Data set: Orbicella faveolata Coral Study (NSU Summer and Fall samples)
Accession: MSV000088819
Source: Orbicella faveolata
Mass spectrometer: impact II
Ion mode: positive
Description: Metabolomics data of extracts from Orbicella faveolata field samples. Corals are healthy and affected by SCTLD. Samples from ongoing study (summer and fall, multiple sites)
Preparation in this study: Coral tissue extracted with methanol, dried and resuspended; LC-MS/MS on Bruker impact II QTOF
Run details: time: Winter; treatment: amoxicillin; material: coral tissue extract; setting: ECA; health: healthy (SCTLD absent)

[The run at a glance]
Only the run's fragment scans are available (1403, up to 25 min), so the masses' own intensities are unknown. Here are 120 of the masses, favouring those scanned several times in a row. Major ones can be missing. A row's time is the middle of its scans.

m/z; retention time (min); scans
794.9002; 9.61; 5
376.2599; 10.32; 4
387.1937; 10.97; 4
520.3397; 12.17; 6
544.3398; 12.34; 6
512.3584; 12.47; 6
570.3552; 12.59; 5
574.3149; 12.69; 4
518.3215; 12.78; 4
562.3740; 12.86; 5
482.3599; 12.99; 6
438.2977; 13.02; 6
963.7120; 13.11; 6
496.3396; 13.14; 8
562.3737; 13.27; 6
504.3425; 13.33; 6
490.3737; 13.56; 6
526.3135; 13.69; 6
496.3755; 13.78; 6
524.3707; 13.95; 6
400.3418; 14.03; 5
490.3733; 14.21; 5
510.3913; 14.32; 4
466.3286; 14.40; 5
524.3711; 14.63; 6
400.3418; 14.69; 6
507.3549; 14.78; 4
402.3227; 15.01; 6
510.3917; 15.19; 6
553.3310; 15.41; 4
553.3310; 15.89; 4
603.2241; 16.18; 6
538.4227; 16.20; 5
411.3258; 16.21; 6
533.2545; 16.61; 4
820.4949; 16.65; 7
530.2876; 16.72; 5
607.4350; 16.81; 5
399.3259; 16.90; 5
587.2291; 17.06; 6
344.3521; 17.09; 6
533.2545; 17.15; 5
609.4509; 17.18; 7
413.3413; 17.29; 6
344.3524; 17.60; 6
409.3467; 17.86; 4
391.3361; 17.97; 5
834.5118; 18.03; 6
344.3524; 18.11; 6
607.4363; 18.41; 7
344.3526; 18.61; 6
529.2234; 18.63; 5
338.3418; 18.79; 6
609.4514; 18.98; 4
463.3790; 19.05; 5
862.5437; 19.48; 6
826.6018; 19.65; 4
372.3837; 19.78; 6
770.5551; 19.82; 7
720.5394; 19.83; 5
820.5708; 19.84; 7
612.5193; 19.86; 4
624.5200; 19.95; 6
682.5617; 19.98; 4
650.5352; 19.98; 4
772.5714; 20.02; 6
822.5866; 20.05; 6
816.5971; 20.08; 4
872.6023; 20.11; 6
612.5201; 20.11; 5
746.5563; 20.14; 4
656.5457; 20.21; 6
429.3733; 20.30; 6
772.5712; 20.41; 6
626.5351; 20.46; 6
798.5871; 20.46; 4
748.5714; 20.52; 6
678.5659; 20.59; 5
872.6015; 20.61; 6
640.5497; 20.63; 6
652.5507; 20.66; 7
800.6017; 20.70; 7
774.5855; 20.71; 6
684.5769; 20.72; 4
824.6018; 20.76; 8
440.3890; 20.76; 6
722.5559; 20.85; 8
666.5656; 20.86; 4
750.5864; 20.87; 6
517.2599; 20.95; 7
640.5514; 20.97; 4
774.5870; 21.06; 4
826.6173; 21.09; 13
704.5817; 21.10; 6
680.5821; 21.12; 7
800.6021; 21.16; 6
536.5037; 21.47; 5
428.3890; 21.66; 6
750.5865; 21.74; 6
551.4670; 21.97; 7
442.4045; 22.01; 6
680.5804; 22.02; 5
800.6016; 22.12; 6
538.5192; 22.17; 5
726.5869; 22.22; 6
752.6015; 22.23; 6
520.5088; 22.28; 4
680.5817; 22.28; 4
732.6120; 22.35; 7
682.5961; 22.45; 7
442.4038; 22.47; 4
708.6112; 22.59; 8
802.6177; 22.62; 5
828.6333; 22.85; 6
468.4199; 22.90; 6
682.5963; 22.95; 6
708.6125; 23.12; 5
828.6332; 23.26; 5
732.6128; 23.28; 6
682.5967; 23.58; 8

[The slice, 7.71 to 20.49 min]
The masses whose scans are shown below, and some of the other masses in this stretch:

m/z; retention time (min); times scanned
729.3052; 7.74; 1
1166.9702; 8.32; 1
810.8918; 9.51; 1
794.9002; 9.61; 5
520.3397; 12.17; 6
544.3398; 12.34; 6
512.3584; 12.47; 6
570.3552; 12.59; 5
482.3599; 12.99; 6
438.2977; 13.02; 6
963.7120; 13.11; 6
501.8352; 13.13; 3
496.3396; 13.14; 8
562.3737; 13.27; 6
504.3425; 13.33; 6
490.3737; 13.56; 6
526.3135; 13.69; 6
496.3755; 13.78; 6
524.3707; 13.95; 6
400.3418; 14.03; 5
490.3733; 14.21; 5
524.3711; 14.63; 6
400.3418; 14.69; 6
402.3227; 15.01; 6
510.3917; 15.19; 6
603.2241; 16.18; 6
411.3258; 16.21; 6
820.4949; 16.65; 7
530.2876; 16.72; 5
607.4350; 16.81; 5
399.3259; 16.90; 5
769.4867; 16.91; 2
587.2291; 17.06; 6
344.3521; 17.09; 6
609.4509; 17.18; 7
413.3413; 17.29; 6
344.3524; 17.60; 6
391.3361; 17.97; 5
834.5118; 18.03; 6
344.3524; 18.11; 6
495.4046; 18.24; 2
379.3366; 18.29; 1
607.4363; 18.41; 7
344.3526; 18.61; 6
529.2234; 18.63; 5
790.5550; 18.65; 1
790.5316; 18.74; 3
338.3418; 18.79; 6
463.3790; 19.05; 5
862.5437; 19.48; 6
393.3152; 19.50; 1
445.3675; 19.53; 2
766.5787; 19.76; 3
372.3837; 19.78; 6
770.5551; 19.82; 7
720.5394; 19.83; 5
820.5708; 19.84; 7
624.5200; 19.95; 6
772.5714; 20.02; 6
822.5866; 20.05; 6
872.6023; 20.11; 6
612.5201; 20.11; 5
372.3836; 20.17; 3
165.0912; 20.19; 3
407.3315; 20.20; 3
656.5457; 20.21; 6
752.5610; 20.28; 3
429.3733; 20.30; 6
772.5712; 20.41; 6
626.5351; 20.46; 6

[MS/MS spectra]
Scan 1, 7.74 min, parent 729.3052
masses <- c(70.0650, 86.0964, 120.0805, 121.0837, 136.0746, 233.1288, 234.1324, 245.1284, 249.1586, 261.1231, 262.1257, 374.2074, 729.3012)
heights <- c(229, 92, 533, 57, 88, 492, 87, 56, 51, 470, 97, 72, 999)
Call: Small ions: 120.0805 C8H10N+, 86.0964 C5H12N+, 70.0650 C4H8N+. Often a marker: 120.0805 (phenylalanine immonium), 86.0964 (leucine or isoleucine immonium), 70.0650 (proline immonium); isomers are possible.

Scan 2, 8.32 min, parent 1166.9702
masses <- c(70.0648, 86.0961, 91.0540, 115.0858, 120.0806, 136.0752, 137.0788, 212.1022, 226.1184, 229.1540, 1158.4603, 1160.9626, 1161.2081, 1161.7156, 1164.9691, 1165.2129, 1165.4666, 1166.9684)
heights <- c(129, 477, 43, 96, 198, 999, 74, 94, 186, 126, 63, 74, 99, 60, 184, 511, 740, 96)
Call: Small ions: 120.0806 C8H10N+, 115.0858 C5H11N2O+, 86.0961 C5H12N+, 70.0648 C4H8N+. Often a marker: 120.0806 (phenylalanine immonium), 86.0961 (leucine or isoleucine immonium); isomers are possible.

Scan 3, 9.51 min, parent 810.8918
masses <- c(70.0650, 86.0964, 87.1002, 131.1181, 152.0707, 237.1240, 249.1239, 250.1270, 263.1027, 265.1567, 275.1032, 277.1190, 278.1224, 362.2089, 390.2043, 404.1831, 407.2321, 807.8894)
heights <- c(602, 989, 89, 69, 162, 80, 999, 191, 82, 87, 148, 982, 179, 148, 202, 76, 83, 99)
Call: Small ions: 152.0707 C8H10NO2+, 131.1181 C6H15N2O+, 86.0964 C5H12N+, 70.0650 C4H8N+. Often a marker: 86.0964 (leucine or isoleucine immonium), 70.0650 (proline immonium); isomers are possible.

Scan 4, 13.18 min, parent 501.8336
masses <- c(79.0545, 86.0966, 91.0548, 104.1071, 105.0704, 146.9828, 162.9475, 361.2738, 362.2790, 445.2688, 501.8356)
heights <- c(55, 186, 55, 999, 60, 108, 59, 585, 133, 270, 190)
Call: Small ions: 105.0704 C8H9+, 104.1071 C5H14NO+, 91.0548 C7H7+, 86.0966 C5H12N+, 79.0545 C6H7+. Often a marker: 104.1071 (choline), 86.0966 (leucine or isoleucine immonium); isomers are possible.

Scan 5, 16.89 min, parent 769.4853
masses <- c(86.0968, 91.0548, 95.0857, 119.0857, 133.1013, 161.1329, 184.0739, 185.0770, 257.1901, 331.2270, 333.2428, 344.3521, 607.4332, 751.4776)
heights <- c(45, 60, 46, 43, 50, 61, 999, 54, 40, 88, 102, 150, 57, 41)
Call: Small ions: 161.1329 C12H17+, 133.1013 C10H13+, 91.0548 C7H7+.

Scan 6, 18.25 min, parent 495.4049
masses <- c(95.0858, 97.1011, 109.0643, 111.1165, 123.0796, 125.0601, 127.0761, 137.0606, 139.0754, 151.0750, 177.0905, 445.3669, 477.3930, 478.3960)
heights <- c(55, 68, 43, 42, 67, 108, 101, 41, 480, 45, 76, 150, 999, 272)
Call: C30H55O5+; most likely C30H54O5 as [M+H]+. No structure assigned.
Annotated peaks: 95.0858: C7H11+; 97.1011: C7H13+; 109.0643: C7H9O+; 111.1165: C8H15+; 123.0796: C8H11O+; 125.0601: C7H9O2+; 127.0761: C7H11O2+; 137.0606: C8H9O2+; 139.0754: C8H11O2+; 151.0750: C9H11O2+; 177.0905: C11H13O2+; 445.3669: C29H49O3+; 477.3930: C30H53O4+ (loss of H2O)

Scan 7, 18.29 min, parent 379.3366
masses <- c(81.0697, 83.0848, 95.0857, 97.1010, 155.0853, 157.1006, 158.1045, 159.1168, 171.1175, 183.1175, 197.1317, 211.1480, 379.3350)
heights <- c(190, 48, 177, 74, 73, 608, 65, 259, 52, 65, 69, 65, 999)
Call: The ion is C28H43+.
Annotated peaks: 81.0697: C6H9+; 83.0848: C6H11+; 95.0857: C7H11+; 97.1010: C7H13+; 155.0853: C12H11+; 157.1006: C12H13+; 159.1168: C12H15+; 171.1175: C13H15+; 183.1175: C14H15+ (loss of C14H28); 197.1317: C15H17+ (loss of C13H26); 211.1480: C16H19+ (loss of C12H24); 379.3350: C28H43+ (precursor)
Ranked candidates: 0.11 Cc1c2c(cc3c1CCC1(C)C3CCC1C(C)CCC(C)C(C)C)CC(O)CC2 as [M+H-H2O]+; 0.05 CC(C)C(C)CCC(C)C1CCC2C3=C(CCC21C)C1(C)CCC(O)CC1=CC3O as [M+H-2H2O]+ (in silico); 0.84 none of these

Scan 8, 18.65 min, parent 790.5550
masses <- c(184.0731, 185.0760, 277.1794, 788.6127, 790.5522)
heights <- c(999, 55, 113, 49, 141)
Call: C42H81NO10P+; most likely C42H80NO10P as [M+H]+. No structure assigned. Likely class: Glycerophospholipids.
Annotated peaks: 277.1794: C17H25O3+; 790.5522: C42H81NO10P+ (precursor)

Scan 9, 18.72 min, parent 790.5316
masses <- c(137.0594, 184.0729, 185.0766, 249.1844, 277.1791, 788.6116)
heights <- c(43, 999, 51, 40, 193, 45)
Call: Ion formula probably C45H77NO8P+.
Annotated peaks: 137.0594: C8H9O2+; 249.1844: C16H25O2+; 277.1791: C17H25O3+

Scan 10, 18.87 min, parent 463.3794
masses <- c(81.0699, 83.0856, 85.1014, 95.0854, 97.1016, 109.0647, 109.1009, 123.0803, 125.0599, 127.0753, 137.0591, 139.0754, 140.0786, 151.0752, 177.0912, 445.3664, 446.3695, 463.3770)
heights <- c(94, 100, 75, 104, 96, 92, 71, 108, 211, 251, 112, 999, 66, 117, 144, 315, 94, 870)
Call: The ion is C29H51O4+.
Annotated peaks: 81.0699: C6H9+; 83.0856: C6H11+; 85.1014: C6H13+; 95.0854: C7H11+; 97.1016: C7H13+; 109.0647: C7H9O+; 109.1009: C8H13+; 123.0803: C8H11O+; 125.0599: C7H9O2+; 127.0753: C7H11O2+; 137.0591: C8H9O2+; 139.0754: C8H11O2+; 151.0752: C9H11O2+; 177.0912: C11H13O2+; 445.3664: C29H49O3+ (loss of H2O); 463.3770: C29H51O4+ (precursor)

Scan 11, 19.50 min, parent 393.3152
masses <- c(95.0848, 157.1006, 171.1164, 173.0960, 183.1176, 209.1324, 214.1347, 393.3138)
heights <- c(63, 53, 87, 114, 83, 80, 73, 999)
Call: Ion formula probably C28H41O+.
Annotated peaks: 95.0848: C7H11+; 157.1006: C12H13+; 171.1164: C13H15+; 173.0960: C12H13O+; 183.1176: C14H15+; 209.1324: C16H17+ (loss of C12H24O); 214.1347: C15H18O+•; 393.3138: C28H41O+ (precursor)

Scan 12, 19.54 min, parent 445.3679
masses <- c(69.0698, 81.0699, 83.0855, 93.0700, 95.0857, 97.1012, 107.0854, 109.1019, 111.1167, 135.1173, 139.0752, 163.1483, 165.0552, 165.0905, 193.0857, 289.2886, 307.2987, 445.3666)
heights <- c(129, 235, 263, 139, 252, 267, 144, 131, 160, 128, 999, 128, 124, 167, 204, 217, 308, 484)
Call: The ion is C29H49O3+.
Annotated peaks: 69.0698: C5H9+; 81.0699: C6H9+; 83.0855: C6H11+; 93.0700: C7H9+; 95.0857: C7H11+; 97.1012: C7H13+; 107.0854: C8H11+; 109.1019: C8H13+; 111.1167: C8H15+; 135.1173: C10H15+; 139.0752: C8H11O2+; 163.1483: C12H19+; 165.0552: C9H9O3+; 165.0905: C10H13O2+; 193.0857: C11H13O3+; 289.2886: C21H37+ (loss of C8H12O3); 307.2987: C21H39O+ (loss of C8H10O2); 445.3666: C29H49O3+ (precursor)

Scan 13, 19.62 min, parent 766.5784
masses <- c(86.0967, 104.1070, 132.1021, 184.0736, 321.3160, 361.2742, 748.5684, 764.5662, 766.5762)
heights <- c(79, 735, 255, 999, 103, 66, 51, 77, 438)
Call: The ion is C44H81NO7P+. Likely class: Glycerophospholipids.
Annotated peaks: 86.0967: C5H12N+; 104.1070: C5H14NO+; 132.1021: C6H14NO2+; 321.3160: C22H41O+; 361.2742: C23H37O3+; 766.5762: C44H81NO7P+ (precursor)

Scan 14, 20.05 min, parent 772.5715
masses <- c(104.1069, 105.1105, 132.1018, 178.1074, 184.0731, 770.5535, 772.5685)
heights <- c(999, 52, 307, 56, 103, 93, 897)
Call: Ion formula probably C46H78NO8+.
Annotated peaks: 104.1069: C5H14NO+; 132.1018: C6H14NO2+; 178.1074: C7H16NO4+; 772.5685: C46H78NO8+ (precursor)

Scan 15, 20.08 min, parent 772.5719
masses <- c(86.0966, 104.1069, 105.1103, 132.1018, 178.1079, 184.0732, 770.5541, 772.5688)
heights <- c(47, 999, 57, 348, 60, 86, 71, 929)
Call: Ion formula probably C46H78NO8+.
Annotated peaks: 86.0966: C5H12N+; 104.1069: C5H14NO+; 132.1018: C6H14NO2+; 178.1079: C7H16NO4+; 772.5688: C46H78NO8+ (precursor)

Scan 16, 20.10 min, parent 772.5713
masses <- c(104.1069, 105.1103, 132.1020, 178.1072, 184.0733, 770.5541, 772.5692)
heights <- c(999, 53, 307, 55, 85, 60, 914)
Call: Ion formula probably C46H78NO8+.
Annotated peaks: 104.1069: C5H14NO+; 132.1020: C6H14NO2+; 178.1072: C7H16NO4+; 772.5692: C46H78NO8+ (precursor)

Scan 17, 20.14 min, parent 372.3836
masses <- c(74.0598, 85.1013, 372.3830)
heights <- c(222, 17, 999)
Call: C23H50NO2+; most likely C23H49NO2 as [M+H]+. No structure assigned.
Annotated peaks: 74.0598: C3H8NO+; 85.1013: C6H13+; 372.3830: C23H50NO2+ (precursor)

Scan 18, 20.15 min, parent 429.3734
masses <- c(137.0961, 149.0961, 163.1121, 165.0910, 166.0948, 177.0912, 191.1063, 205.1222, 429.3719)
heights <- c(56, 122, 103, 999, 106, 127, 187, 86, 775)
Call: The ion is C29H49O2+. Likely class: Prenol lipids.
Annotated peaks: 137.0961: C9H13O+; 149.0961: C10H13O+; 163.1121: C11H15O+; 165.0910: C10H13O2+; 177.0912: C11H13O2+; 191.1063: C12H15O2+; 205.1222: C13H17O2+; 429.3719: C29H49O2+ (precursor)
Ranked candidates: 0.12 Cc1c(C)c2c(c(C)c1O)C=CC(C)(CCCC(C)CCCC(C)CCCC(C)C)O2 as [M+H]+; 0.09 Tocopherylquinone, CC1=C(C)C(=O)C(CCC(C)(O)CCCC(C)CCCC(C)CCCC(C)C)=C(C)C1=O as [M+H-H2O]+; 0.04 Cc1c(C)c2c(c(C)c1O)CCC(C)(CCCC(C)CCCC(C)CCCC(C)(C)O)O2 as [M+H-H2O]+; 0.03 13-hydroxy-alpha-tocopherol, Cc1c(C)c2c(c(C)c1O)CCC(C)(CCCC(C)CCCC(C)CCCC(C)CO)O2 as [M+H-H2O]+; 0.72 none of these

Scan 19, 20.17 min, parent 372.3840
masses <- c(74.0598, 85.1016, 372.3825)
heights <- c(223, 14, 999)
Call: C23H50NO2+; most likely C23H49NO2 as [M+H]+. No structure assigned.
Annotated peaks: 74.0598: C3H8NO+; 85.1016: C6H13+; 372.3825: C23H50NO2+ (precursor)

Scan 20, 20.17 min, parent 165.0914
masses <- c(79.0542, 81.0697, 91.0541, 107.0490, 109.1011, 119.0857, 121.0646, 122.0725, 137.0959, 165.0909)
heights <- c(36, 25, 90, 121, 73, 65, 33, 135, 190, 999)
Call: The ion is C10H13O2+. May be an in-source fragment.
Annotated peaks: 79.0542: C6H7+ (loss of C4H6O2); 81.0697: C6H9+ (loss of C4H4O2); 91.0541: C7H7+ (loss of C3H6O2); 107.0490: C7H7O+ (loss of C3H6O); 109.1011: C8H13+ (loss of C2O2); 119.0857: C9H11+ (loss of CH2O2); 121.0646: C8H9O+ (loss of C2H4O); 122.0725: C8H10O+•; 137.0959: C9H13O+ (loss of CO); 165.0909: C10H13O2+ (precursor)

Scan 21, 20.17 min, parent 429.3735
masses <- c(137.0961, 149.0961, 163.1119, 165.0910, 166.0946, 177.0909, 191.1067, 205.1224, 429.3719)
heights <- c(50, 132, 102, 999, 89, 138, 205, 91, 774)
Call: The ion is C29H49O2+. Likely class: Prenol lipids.
Annotated peaks: 137.0961: C9H13O+; 149.0961: C10H13O+; 163.1119: C11H15O+; 165.0910: C10H13O2+; 177.0909: C11H13O2+; 191.1067: C12H15O2+; 205.1224: C13H17O2+; 429.3719: C29H49O2+ (precursor)
Ranked candidates: 0.12 Cc1c(C)c2c(c(C)c1O)C=CC(C)(CCCC(C)CCCC(C)CCCC(C)C)O2 as [M+H]+; 0.09 Tocopherylquinone, CC1=C(C)C(=O)C(CCC(C)(O)CCCC(C)CCCC(C)CCCC(C)C)=C(C)C1=O as [M+H-H2O]+; 0.04 Cc1c(C)c2c(c(C)c1O)CCC(C)(CCCC(C)CCCC(C)CCCC(C)(C)O)O2 as [M+H-H2O]+; 0.03 13-hydroxy-alpha-tocopherol, Cc1c(C)c2c(c(C)c1O)CCC(C)(CCCC(C)CCCC(C)CCCC(C)CO)O2 as [M+H-H2O]+; 0.72 none of these

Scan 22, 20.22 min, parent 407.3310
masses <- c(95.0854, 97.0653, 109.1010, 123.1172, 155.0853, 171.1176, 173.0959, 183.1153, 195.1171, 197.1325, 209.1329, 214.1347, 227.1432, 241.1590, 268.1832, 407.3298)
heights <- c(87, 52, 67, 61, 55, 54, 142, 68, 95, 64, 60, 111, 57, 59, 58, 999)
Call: Formula only (level 4): ion C29H43O+; adduct uncertain.
Annotated peaks: 95.0854: C7H11+; 97.0653: C6H9O+; 109.1010: C8H13+; 123.1172: C9H15+; 155.0853: C12H11+; 171.1176: C13H15+; 173.0959: C12H13O+; 195.1171: C15H15+; 197.1325: C15H17+; 209.1329: C16H17+ (loss of C13H26O); 214.1347: C15H18O+•; 227.1432: C16H19O+ (loss of C13H24); 241.1590: C17H21O+ (loss of C12H22); 268.1832: C19H24O+•; 407.3298: C29H43O+ (precursor)

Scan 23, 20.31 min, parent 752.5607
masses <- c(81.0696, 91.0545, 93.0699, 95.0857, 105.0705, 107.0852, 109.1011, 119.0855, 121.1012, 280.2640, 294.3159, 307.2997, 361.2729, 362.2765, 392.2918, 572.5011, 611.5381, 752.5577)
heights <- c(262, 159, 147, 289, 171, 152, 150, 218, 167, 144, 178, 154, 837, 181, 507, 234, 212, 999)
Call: The ion is C43H79NO7P+. Likely class: Glycerophospholipids.
Annotated peaks: 81.0696: C6H9+; 91.0545: C7H7+; 93.0699: C7H9+; 95.0857: C7H11+; 105.0705: C8H9+; 107.0852: C8H11+; 109.1011: C8H13+; 119.0855: C9H11+; 121.1012: C9H13+; 280.2640: C18H34NO+; 294.3159: C20H40N+; 307.2997: C21H39O+; 361.2729: C23H37O3+; 392.2918: C20H43NO4P+; 611.5381: C41H71O3+ (loss of C2H8NO4P); 752.5577: C43H79NO7P+ (precursor)

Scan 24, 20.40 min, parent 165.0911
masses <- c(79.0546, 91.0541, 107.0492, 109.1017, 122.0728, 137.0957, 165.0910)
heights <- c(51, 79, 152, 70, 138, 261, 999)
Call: The ion is C10H13O2+. May be an in-source fragment.
Annotated peaks: 79.0546: C6H7+ (loss of C4H6O2); 91.0541: C7H7+ (loss of C3H6O2); 107.0492: C7H7O+ (loss of C3H6O); 109.1017: C8H13+ (loss of C2O2); 122.0728: C8H10O+•; 137.0957: C9H13O+ (loss of CO); 165.0910: C10H13O2+ (precursor)

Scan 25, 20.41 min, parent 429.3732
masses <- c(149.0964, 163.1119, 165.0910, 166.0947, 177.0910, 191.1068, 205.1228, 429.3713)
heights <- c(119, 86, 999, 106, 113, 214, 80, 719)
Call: The ion is C29H49O2+. Likely class: Prenol lipids.
Annotated peaks: 149.0964: C10H13O+; 163.1119: C11H15O+; 165.0910: C10H13O2+; 177.0910: C11H13O2+; 191.1068: C12H15O2+; 205.1228: C13H17O2+; 429.3713: C29H49O2+ (precursor)
Ranked candidates: 0.12 Cc1c(C)c2c(c(C)c1O)C=CC(C)(CCCC(C)CCCC(C)CCCC(C)C)O2 as [M+H]+; 0.09 Tocopherylquinone, CC1=C(C)C(=O)C(CCC(C)(O)CCCC(C)CCCC(C)CCCC(C)C)=C(C)C1=O as [M+H-H2O]+; 0.04 Cc1c(C)c2c(c(C)c1O)CCC(C)(CCCC(C)CCCC(C)CCCC(C)(C)O)O2 as [M+H-H2O]+; 0.03 13-hydroxy-alpha-tocopherol, Cc1c(C)c2c(c(C)c1O)CCC(C)(CCCC(C)CCCC(C)CCCC(C)CO)O2 as [M+H-H2O]+; 0.72 none of these

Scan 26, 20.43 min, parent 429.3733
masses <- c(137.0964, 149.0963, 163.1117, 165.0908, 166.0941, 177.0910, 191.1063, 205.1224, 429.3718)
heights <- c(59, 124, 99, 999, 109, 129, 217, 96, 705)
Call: The ion is C29H49O2+. Likely class: Prenol lipids.
Annotated peaks: 137.0964: C9H13O+; 149.0963: C10H13O+; 163.1117: C11H15O+; 165.0908: C10H13O2+; 177.0910: C11H13O2+; 191.1063: C12H15O2+; 205.1224: C13H17O2+; 429.3718: C29H49O2+ (precursor)
Ranked candidates: 0.12 Cc1c(C)c2c(c(C)c1O)C=CC(C)(CCCC(C)CCCC(C)CCCC(C)C)O2 as [M+H]+; 0.09 Tocopherylquinone, CC1=C(C)C(=O)C(CCC(C)(O)CCCC(C)CCCC(C)CCCC(C)C)=C(C)C1=O as [M+H-H2O]+; 0.04 Cc1c(C)c2c(c(C)c1O)CCC(C)(CCCC(C)CCCC(C)CCCC(C)(C)O)O2 as [M+H-H2O]+; 0.03 13-hydroxy-alpha-tocopherol, Cc1c(C)c2c(c(C)c1O)CCC(C)(CCCC(C)CCCC(C)CCCC(C)CO)O2 as [M+H-H2O]+; 0.72 none of these

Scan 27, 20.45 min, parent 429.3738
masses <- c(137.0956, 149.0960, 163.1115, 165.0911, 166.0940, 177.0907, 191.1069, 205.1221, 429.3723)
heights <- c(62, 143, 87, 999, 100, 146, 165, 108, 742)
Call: The ion is C29H49O2+. Likely class: Prenol lipids.
Annotated peaks: 137.0956: C9H13O+; 149.0960: C10H13O+; 163.1115: C11H15O+; 165.0911: C10H13O2+; 177.0907: C11H13O2+; 191.1069: C12H15O2+; 205.1221: C13H17O2+; 429.3723: C29H49O2+ (precursor)
Ranked candidates for C29H48O2 [M+H]+: 0.26 Cc1c(C)c2c(c(C)c1O)CCC(C)(C=CCC(C)CCCC(C)CCCC(C)C)O2; 0.74 none of these

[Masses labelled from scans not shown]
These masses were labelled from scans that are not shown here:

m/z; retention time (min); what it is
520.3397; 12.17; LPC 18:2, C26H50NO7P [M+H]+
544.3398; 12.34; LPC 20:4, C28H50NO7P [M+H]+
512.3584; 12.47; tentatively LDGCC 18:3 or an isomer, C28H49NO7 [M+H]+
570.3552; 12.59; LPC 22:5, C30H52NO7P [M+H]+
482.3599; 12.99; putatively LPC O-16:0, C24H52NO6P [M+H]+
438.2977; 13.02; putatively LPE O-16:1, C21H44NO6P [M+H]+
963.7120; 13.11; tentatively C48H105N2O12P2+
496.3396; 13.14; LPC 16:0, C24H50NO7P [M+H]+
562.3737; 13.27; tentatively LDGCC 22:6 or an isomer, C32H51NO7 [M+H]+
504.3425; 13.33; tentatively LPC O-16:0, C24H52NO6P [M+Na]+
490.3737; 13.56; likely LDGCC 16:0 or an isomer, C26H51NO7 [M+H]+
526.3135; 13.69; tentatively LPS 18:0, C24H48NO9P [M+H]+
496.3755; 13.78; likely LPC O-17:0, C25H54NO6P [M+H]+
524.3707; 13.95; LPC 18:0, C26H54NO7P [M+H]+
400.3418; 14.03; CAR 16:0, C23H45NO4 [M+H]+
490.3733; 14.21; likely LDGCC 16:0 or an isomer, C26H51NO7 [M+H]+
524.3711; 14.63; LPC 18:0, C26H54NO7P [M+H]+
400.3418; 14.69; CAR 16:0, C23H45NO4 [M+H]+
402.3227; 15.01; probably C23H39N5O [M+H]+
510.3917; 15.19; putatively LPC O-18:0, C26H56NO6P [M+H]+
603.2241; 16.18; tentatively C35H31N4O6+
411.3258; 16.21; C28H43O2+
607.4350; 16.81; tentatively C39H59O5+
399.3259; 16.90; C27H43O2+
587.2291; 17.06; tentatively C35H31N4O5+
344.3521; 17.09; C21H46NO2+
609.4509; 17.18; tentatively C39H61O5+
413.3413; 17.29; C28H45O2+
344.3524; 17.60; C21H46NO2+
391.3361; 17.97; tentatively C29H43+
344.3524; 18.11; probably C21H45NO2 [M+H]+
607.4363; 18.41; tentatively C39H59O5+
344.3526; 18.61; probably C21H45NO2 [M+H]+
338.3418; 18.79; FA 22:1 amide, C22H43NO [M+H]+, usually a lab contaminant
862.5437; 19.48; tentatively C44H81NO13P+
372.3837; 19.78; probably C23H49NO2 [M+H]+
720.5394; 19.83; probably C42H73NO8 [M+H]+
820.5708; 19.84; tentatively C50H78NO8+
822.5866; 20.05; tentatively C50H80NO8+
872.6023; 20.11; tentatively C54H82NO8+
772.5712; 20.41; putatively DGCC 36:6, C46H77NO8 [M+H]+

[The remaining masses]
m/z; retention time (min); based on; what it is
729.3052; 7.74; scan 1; unknown
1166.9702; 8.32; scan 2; unknown
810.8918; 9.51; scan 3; unknown
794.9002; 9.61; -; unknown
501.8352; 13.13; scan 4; unknown
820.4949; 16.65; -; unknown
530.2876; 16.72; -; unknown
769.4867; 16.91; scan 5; unknown
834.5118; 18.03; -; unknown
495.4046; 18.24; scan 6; probably C30H54O5 [M+H]+
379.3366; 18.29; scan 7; C28H43+
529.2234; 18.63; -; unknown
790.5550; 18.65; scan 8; probably C42H80NO10P [M+H]+
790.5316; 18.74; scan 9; tentatively C45H77NO8P+
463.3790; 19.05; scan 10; C29H51O4+
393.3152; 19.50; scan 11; tentatively C28H41O+
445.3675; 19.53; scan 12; C29H49O3+
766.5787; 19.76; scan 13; C44H81NO7P+
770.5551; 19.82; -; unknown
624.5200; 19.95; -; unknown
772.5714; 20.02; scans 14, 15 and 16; tentatively C46H78NO8+
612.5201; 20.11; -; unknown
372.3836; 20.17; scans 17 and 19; probably C23H49NO2 [M+H]+
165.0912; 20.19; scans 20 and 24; C10H13O2+
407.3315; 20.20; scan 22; C29H43O+
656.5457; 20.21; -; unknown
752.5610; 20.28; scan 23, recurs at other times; C43H79NO7P+ (perhaps background, or a peak's tail)
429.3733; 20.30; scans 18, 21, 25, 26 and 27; C29H49O2+
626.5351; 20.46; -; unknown